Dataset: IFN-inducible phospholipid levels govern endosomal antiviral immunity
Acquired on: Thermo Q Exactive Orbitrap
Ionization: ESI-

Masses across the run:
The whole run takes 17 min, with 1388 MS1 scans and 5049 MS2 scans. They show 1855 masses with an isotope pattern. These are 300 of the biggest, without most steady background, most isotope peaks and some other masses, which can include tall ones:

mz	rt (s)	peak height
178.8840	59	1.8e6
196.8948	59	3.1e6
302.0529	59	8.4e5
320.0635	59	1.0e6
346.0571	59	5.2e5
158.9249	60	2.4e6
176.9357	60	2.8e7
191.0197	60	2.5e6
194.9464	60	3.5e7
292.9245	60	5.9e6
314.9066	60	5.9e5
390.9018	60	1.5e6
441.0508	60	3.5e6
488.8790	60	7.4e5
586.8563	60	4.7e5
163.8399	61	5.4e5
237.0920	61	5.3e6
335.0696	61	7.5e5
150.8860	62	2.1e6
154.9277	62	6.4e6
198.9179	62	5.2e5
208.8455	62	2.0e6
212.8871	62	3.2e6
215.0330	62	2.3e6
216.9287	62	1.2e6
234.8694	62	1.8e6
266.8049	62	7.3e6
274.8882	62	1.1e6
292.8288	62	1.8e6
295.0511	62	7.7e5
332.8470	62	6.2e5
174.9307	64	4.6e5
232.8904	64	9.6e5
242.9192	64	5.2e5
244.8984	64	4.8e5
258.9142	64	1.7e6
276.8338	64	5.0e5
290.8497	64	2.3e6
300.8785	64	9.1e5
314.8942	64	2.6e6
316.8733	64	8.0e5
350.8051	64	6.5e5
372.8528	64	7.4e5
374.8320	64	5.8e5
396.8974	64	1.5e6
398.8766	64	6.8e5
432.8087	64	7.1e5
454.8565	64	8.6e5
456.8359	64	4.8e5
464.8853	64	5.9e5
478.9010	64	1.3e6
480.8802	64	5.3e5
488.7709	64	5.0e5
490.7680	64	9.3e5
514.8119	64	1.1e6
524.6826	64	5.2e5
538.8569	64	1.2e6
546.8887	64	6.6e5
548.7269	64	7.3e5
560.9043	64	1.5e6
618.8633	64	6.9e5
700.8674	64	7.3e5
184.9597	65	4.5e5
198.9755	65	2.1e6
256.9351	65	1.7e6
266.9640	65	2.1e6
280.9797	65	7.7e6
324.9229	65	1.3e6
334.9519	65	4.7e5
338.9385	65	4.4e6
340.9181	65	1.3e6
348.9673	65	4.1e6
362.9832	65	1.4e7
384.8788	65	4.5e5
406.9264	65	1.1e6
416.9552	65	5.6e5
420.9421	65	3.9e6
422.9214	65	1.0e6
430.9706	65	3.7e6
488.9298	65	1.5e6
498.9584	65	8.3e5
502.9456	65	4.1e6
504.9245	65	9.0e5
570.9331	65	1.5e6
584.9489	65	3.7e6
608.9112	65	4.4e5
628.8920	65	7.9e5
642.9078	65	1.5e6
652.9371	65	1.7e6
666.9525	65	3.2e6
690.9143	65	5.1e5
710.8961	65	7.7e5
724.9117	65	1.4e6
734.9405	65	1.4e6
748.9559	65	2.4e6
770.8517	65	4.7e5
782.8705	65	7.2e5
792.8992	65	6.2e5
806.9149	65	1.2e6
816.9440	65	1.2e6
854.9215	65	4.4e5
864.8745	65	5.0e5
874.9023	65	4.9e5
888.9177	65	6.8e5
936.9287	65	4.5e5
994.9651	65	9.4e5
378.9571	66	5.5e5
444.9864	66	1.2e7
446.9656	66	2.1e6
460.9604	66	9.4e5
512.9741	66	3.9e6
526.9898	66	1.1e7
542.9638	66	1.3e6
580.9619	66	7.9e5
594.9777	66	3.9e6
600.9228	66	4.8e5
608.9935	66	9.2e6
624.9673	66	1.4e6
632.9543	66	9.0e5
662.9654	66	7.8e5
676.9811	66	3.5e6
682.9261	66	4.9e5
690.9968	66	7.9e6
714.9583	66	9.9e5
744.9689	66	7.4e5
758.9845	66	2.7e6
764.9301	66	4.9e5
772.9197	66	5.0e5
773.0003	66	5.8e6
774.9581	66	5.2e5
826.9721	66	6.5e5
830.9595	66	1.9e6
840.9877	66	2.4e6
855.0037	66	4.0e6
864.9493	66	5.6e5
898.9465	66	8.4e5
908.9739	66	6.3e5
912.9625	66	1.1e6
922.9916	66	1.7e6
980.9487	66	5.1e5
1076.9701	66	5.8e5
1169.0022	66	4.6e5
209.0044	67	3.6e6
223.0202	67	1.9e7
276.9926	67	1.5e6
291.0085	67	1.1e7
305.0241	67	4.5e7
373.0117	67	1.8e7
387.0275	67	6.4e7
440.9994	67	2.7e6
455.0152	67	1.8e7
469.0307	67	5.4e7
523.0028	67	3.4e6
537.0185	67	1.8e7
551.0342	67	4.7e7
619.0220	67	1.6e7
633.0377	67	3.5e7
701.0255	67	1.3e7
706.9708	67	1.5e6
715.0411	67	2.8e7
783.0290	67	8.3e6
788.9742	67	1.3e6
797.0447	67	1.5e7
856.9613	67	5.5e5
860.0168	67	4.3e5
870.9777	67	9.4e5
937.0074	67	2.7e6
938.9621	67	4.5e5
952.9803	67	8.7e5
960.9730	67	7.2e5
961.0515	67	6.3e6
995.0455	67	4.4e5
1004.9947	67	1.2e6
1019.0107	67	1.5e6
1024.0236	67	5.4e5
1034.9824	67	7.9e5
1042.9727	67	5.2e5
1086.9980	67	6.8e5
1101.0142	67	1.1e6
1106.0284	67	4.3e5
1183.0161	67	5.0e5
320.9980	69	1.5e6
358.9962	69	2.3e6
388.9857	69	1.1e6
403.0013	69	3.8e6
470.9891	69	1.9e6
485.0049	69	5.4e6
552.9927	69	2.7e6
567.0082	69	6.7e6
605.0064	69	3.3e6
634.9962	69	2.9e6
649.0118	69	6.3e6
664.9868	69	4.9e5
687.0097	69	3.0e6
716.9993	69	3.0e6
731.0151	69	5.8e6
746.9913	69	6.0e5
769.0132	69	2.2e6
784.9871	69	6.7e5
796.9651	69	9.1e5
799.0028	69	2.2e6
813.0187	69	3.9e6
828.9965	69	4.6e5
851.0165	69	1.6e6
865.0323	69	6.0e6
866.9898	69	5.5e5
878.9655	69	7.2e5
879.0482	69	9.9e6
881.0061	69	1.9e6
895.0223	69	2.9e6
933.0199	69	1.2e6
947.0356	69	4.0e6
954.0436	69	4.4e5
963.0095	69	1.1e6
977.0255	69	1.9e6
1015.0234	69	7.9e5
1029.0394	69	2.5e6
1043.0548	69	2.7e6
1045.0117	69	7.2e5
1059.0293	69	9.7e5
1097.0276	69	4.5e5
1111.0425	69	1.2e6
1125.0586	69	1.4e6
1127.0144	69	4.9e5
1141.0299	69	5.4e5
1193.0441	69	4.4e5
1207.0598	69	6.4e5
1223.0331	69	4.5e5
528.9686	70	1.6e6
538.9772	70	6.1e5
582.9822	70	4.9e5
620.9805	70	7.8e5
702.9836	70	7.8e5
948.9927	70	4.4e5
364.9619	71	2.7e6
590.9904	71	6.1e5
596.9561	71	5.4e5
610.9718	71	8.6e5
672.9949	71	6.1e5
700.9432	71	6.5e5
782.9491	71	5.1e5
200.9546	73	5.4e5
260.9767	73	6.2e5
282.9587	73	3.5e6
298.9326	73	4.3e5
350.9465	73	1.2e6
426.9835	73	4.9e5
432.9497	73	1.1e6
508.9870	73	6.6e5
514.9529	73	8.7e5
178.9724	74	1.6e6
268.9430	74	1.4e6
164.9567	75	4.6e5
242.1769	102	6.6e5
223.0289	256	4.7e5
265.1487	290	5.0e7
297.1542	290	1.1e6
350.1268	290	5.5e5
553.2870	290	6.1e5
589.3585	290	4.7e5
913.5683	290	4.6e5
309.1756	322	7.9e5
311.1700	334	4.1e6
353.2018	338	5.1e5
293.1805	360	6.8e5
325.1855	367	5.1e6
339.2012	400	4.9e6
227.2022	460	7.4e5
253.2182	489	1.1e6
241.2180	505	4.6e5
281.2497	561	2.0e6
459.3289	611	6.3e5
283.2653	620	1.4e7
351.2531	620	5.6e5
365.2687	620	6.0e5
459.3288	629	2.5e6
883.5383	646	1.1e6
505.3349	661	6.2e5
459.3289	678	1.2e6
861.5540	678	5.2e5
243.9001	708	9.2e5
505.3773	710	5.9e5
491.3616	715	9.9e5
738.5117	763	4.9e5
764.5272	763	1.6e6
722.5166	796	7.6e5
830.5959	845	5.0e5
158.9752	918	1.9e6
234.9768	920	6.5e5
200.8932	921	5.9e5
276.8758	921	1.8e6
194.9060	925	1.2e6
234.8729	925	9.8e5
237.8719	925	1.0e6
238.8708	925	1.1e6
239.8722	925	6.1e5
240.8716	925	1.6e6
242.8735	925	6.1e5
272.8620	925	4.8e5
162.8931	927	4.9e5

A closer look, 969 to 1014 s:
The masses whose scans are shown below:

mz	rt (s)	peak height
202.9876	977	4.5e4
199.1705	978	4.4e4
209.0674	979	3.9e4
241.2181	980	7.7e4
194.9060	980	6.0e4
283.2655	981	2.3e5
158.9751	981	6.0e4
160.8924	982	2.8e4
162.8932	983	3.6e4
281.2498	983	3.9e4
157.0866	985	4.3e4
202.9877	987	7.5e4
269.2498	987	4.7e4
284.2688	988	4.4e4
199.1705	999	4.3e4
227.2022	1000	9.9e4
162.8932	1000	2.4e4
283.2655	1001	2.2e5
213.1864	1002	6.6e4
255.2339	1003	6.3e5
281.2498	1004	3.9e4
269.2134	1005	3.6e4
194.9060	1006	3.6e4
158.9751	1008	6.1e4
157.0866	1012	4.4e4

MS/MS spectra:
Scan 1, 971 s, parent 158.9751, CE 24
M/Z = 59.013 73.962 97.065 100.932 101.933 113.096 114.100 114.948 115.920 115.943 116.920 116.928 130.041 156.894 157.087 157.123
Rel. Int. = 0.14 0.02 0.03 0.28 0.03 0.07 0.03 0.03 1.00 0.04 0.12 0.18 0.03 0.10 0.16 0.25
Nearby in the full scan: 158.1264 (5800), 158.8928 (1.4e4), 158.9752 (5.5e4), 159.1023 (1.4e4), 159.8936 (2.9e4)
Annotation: Likely inorganic or metal-containing ion.

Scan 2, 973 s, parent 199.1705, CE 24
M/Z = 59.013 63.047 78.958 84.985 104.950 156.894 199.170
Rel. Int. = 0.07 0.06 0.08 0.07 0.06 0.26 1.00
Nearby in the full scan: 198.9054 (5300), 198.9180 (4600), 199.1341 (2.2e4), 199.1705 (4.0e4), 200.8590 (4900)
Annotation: Ion formula probably C12H23O2-. This scan alone may not settle the call. The spectrum may be mixed.

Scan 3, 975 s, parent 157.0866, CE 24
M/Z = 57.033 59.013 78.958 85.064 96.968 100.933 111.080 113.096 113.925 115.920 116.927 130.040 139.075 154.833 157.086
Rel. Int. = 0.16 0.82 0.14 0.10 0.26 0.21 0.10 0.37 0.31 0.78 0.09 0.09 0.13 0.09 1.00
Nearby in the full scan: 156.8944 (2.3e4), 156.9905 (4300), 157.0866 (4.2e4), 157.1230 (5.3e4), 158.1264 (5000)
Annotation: Precursor loses CO2 to 113.096. The spectrum may be mixed.

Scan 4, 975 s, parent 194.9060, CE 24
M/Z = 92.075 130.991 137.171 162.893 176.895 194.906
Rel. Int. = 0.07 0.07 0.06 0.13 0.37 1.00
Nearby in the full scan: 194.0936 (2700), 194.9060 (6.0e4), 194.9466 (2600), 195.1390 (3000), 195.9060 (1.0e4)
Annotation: Likely inorganic or metal-containing ion. This scan alone may not settle the call.

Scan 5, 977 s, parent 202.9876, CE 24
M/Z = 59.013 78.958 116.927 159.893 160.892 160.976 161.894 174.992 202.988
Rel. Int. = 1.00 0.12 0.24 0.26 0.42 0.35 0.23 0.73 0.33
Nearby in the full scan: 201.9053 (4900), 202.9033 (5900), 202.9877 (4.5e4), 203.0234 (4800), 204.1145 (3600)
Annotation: Precursor loses CO to 174.992, C2H2O to 160.976.

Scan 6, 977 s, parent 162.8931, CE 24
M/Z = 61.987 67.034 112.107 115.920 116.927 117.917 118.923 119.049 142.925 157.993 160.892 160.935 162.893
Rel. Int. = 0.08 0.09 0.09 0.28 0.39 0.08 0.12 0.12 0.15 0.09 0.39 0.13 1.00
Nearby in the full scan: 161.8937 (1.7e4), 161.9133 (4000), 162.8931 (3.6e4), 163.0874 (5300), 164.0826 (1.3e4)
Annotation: Likely inorganic or metal-containing ion.

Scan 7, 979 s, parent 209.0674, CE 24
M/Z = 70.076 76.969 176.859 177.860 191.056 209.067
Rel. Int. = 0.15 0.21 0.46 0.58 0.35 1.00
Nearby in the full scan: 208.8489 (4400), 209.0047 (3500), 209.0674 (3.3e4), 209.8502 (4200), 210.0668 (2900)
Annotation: Likely inorganic or metal-containing ion.

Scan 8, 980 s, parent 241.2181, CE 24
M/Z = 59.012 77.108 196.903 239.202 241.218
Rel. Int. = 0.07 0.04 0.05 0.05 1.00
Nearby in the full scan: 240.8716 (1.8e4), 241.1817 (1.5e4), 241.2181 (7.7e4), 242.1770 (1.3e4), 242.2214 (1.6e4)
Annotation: The ion is C15H29O2-. This scan alone may not settle the call.

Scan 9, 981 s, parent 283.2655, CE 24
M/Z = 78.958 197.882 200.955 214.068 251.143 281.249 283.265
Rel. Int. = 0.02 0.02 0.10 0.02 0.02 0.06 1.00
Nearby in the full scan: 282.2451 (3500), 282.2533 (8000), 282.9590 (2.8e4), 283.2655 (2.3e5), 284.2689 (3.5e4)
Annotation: C18H35O2-; most likely C18H36O2 as [M-H]-. No structure assigned.

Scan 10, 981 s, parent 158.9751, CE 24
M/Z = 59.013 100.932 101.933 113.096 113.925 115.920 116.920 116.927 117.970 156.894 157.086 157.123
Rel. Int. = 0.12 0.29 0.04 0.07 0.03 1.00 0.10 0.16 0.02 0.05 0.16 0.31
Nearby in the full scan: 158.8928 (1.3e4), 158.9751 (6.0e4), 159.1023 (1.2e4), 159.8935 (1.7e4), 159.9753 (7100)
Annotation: Likely inorganic or metal-containing ion.

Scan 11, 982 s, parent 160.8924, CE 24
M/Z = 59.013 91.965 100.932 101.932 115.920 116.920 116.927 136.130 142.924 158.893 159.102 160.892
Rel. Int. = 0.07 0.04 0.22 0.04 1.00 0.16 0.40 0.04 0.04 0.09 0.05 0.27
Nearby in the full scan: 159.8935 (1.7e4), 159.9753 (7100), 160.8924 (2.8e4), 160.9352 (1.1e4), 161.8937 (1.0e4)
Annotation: Likely inorganic or metal-containing ion.

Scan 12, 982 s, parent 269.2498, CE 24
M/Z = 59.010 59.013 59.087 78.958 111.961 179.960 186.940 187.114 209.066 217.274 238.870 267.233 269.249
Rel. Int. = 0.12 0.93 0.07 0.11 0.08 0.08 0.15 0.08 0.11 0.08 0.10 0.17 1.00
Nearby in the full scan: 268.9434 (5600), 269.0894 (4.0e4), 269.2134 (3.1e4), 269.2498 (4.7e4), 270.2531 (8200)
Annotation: Ion formula probably C17H33O2-. The spectrum may be mixed.

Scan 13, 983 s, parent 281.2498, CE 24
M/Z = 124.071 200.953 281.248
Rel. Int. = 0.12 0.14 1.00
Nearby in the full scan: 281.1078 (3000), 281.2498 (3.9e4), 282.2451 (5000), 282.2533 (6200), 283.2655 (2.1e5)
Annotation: Ion formula probably C18H33O2-. This scan alone may not settle the call.

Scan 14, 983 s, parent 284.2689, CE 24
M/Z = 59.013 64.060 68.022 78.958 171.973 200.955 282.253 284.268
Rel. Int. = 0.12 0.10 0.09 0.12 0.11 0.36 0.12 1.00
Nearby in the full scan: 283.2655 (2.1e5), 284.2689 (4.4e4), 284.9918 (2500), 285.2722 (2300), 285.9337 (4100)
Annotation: The ion is C18H35O2-. What was isolated is the M+1 isotope of that ion.

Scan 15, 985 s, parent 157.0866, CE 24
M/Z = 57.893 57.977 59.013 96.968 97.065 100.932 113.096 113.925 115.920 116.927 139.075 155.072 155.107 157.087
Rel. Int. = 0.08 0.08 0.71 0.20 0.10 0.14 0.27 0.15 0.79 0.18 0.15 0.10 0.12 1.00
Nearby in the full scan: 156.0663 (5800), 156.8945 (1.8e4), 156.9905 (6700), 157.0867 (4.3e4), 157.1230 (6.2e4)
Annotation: Precursor loses CO2 to 113.096. The spectrum may be mixed.

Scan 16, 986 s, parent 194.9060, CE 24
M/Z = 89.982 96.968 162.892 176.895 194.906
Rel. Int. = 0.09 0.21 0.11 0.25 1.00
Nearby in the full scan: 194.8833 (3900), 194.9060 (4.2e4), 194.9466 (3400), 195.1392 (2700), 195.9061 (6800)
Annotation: Likely inorganic or metal-containing ion.

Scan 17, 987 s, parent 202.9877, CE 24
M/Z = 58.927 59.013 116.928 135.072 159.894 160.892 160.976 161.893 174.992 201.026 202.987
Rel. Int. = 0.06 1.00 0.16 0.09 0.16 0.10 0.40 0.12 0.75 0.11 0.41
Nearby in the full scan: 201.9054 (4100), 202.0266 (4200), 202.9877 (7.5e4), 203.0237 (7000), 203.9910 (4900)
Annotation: Precursor loses CO to 174.992, C2H2O to 160.976.

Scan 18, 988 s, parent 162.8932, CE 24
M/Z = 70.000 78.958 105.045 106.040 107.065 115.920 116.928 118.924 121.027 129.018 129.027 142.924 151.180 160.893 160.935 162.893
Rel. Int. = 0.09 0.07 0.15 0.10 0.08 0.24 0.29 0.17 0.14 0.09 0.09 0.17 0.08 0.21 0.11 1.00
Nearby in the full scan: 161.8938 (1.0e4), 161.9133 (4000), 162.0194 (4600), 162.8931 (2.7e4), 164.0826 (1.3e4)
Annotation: Likely inorganic or metal-containing ion. This scan alone may not settle the call.

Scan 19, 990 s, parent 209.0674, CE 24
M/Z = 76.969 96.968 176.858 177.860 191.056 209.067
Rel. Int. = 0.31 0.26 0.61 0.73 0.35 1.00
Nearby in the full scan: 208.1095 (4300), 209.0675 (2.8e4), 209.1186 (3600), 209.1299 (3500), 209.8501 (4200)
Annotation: Likely inorganic or metal-containing ion.

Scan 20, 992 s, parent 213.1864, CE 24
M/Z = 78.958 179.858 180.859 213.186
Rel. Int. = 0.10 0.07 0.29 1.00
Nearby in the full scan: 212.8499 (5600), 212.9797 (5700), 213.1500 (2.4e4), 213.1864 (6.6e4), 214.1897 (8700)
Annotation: Ion formula probably C13H25O2-. This scan alone may not settle the call.

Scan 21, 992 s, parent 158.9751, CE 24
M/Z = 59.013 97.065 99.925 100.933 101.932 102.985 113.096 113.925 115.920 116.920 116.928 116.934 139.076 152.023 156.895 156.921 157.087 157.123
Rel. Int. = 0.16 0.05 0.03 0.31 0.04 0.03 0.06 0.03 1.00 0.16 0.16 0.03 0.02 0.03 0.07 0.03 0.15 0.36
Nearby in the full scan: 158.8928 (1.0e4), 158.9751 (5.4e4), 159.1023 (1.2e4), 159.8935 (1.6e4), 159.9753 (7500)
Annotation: Likely inorganic or metal-containing ion.

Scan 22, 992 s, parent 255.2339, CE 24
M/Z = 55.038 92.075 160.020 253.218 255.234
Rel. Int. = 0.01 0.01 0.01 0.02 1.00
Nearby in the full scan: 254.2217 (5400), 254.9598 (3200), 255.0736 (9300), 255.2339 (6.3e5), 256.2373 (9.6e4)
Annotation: Ion formula probably C16H31O2-.

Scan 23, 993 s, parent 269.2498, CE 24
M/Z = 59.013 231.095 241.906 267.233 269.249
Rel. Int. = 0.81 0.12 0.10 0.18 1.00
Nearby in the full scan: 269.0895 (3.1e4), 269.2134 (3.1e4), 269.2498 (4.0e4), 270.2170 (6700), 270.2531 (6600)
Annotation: The ion is C17H33O2-. The spectrum may be mixed.

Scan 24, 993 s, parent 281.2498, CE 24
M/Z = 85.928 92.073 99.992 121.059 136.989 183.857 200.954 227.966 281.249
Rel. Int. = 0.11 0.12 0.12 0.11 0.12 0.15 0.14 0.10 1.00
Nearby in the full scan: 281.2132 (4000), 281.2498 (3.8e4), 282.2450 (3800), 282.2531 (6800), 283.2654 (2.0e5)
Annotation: Ion formula probably C18H33O2-.

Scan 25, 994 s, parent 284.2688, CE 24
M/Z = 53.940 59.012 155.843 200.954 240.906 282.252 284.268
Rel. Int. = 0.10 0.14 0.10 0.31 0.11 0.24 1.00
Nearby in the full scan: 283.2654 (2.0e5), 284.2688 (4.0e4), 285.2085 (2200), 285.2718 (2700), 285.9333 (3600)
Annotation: Ion formula probably C18H35O2-. What was isolated is the M+1 isotope of that ion.

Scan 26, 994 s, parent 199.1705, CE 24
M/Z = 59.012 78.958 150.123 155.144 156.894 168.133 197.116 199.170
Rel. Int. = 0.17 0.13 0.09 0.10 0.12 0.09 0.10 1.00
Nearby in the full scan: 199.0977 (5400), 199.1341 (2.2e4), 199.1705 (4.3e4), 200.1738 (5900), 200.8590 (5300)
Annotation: C12H23O2-; most likely C12H24O2 as [M-H]-. No structure assigned.

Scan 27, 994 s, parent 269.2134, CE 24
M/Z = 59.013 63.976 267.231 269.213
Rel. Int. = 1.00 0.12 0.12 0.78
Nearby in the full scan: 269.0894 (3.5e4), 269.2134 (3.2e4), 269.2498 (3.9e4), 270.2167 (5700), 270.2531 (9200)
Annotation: Ion formula probably C16H29O3-. The spectrum may be mixed.

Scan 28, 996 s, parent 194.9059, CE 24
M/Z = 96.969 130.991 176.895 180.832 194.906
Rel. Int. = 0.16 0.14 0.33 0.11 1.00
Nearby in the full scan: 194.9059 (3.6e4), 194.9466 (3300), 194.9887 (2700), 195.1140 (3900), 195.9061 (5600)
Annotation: Likely inorganic or metal-containing ion.

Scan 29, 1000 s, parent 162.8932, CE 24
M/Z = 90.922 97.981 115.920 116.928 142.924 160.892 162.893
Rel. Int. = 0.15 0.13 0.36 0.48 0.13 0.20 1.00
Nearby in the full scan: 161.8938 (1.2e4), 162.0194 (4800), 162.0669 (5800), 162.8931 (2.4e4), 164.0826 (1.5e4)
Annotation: Likely inorganic or metal-containing ion.

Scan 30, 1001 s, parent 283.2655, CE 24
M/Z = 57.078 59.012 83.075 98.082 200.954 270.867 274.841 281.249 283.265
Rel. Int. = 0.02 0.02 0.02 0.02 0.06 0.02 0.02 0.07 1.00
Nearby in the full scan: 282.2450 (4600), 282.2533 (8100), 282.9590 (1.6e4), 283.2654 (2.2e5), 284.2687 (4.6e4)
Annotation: C18H35O2-; most likely C18H36O2 as [M-H]-. No structure assigned.

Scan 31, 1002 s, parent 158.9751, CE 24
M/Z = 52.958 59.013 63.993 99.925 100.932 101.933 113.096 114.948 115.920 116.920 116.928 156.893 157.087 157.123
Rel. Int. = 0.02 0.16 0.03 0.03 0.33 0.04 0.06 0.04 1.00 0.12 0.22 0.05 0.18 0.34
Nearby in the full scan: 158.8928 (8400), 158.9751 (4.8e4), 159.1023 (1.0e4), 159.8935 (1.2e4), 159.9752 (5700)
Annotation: Likely inorganic or metal-containing ion.

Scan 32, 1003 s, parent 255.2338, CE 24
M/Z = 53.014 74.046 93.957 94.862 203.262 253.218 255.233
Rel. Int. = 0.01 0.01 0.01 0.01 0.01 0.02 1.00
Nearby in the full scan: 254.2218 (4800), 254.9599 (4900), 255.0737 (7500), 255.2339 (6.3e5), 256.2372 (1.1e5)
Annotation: The ion is C16H31O2-. This scan alone may not settle the call.

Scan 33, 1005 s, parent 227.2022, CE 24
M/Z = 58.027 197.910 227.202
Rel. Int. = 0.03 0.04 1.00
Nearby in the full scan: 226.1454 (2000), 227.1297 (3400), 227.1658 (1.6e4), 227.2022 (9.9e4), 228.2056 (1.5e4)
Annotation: The ion is C14H27O2-. This scan alone may not settle the call.

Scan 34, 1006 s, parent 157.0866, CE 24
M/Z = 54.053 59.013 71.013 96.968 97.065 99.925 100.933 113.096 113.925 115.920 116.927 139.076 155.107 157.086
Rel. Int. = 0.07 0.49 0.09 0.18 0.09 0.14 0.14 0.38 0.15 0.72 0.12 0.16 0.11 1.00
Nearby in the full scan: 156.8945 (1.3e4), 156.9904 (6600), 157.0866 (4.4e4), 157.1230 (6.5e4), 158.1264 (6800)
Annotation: Precursor loses CO2 to 113.096. The spectrum may be mixed.

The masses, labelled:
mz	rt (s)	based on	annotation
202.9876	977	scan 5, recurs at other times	unknown (perhaps background, or a peak's tail)
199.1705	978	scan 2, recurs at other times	tentatively C12H23O2- (the spectrum may be mixed) (perhaps background, or a peak's tail)
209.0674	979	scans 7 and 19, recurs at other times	probably an inorganic or metal-containing ion (perhaps background, or a peak's tail)
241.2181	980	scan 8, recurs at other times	probably C15H29O2- (perhaps background, or a peak's tail)
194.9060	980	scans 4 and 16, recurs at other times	probably an inorganic or metal-containing ion (perhaps background, or a peak's tail)
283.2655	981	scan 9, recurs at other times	probably C18H36O2 [M-H]- (perhaps background, or a peak's tail)
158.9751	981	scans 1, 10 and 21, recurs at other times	probably an inorganic or metal-containing ion (perhaps background, or a peak's tail)
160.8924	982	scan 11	probably an inorganic or metal-containing ion
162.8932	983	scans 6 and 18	probably an inorganic or metal-containing ion
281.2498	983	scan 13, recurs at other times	tentatively C18H33O2- (perhaps background, or a peak's tail)
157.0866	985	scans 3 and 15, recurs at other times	unknown (perhaps background, or a peak's tail)
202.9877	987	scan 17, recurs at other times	unknown (perhaps background, or a peak's tail)
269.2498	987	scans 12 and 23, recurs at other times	tentatively C17H33O2- (the spectrum may be mixed) (perhaps background, or a peak's tail)
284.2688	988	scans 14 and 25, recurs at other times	perhaps an isotope peak of C18H35O2- (perhaps background, or a peak's tail)
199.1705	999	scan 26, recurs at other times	probably C12H24O2 [M-H]- (perhaps background, or a peak's tail)
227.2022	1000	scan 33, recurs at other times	probably C14H27O2- (perhaps background, or a peak's tail)
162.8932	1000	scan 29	probably an inorganic or metal-containing ion
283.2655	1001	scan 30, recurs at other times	probably C18H36O2 [M-H]- (perhaps background, or a peak's tail)
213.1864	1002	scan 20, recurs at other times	tentatively C13H25O2- (perhaps background, or a peak's tail)
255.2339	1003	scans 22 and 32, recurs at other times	tentatively C16H31O2- (perhaps background, or a peak's tail)
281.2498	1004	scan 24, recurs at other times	tentatively C18H33O2- (perhaps background, or a peak's tail)
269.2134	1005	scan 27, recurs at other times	tentatively C16H29O3- (the spectrum may be mixed) (perhaps background, or a peak's tail)
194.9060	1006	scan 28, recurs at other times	probably an inorganic or metal-containing ion (perhaps background, or a peak's tail)
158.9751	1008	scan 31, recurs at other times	probably an inorganic or metal-containing ion (perhaps background, or a peak's tail)
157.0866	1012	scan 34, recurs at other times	unknown (perhaps background, or a peak's tail)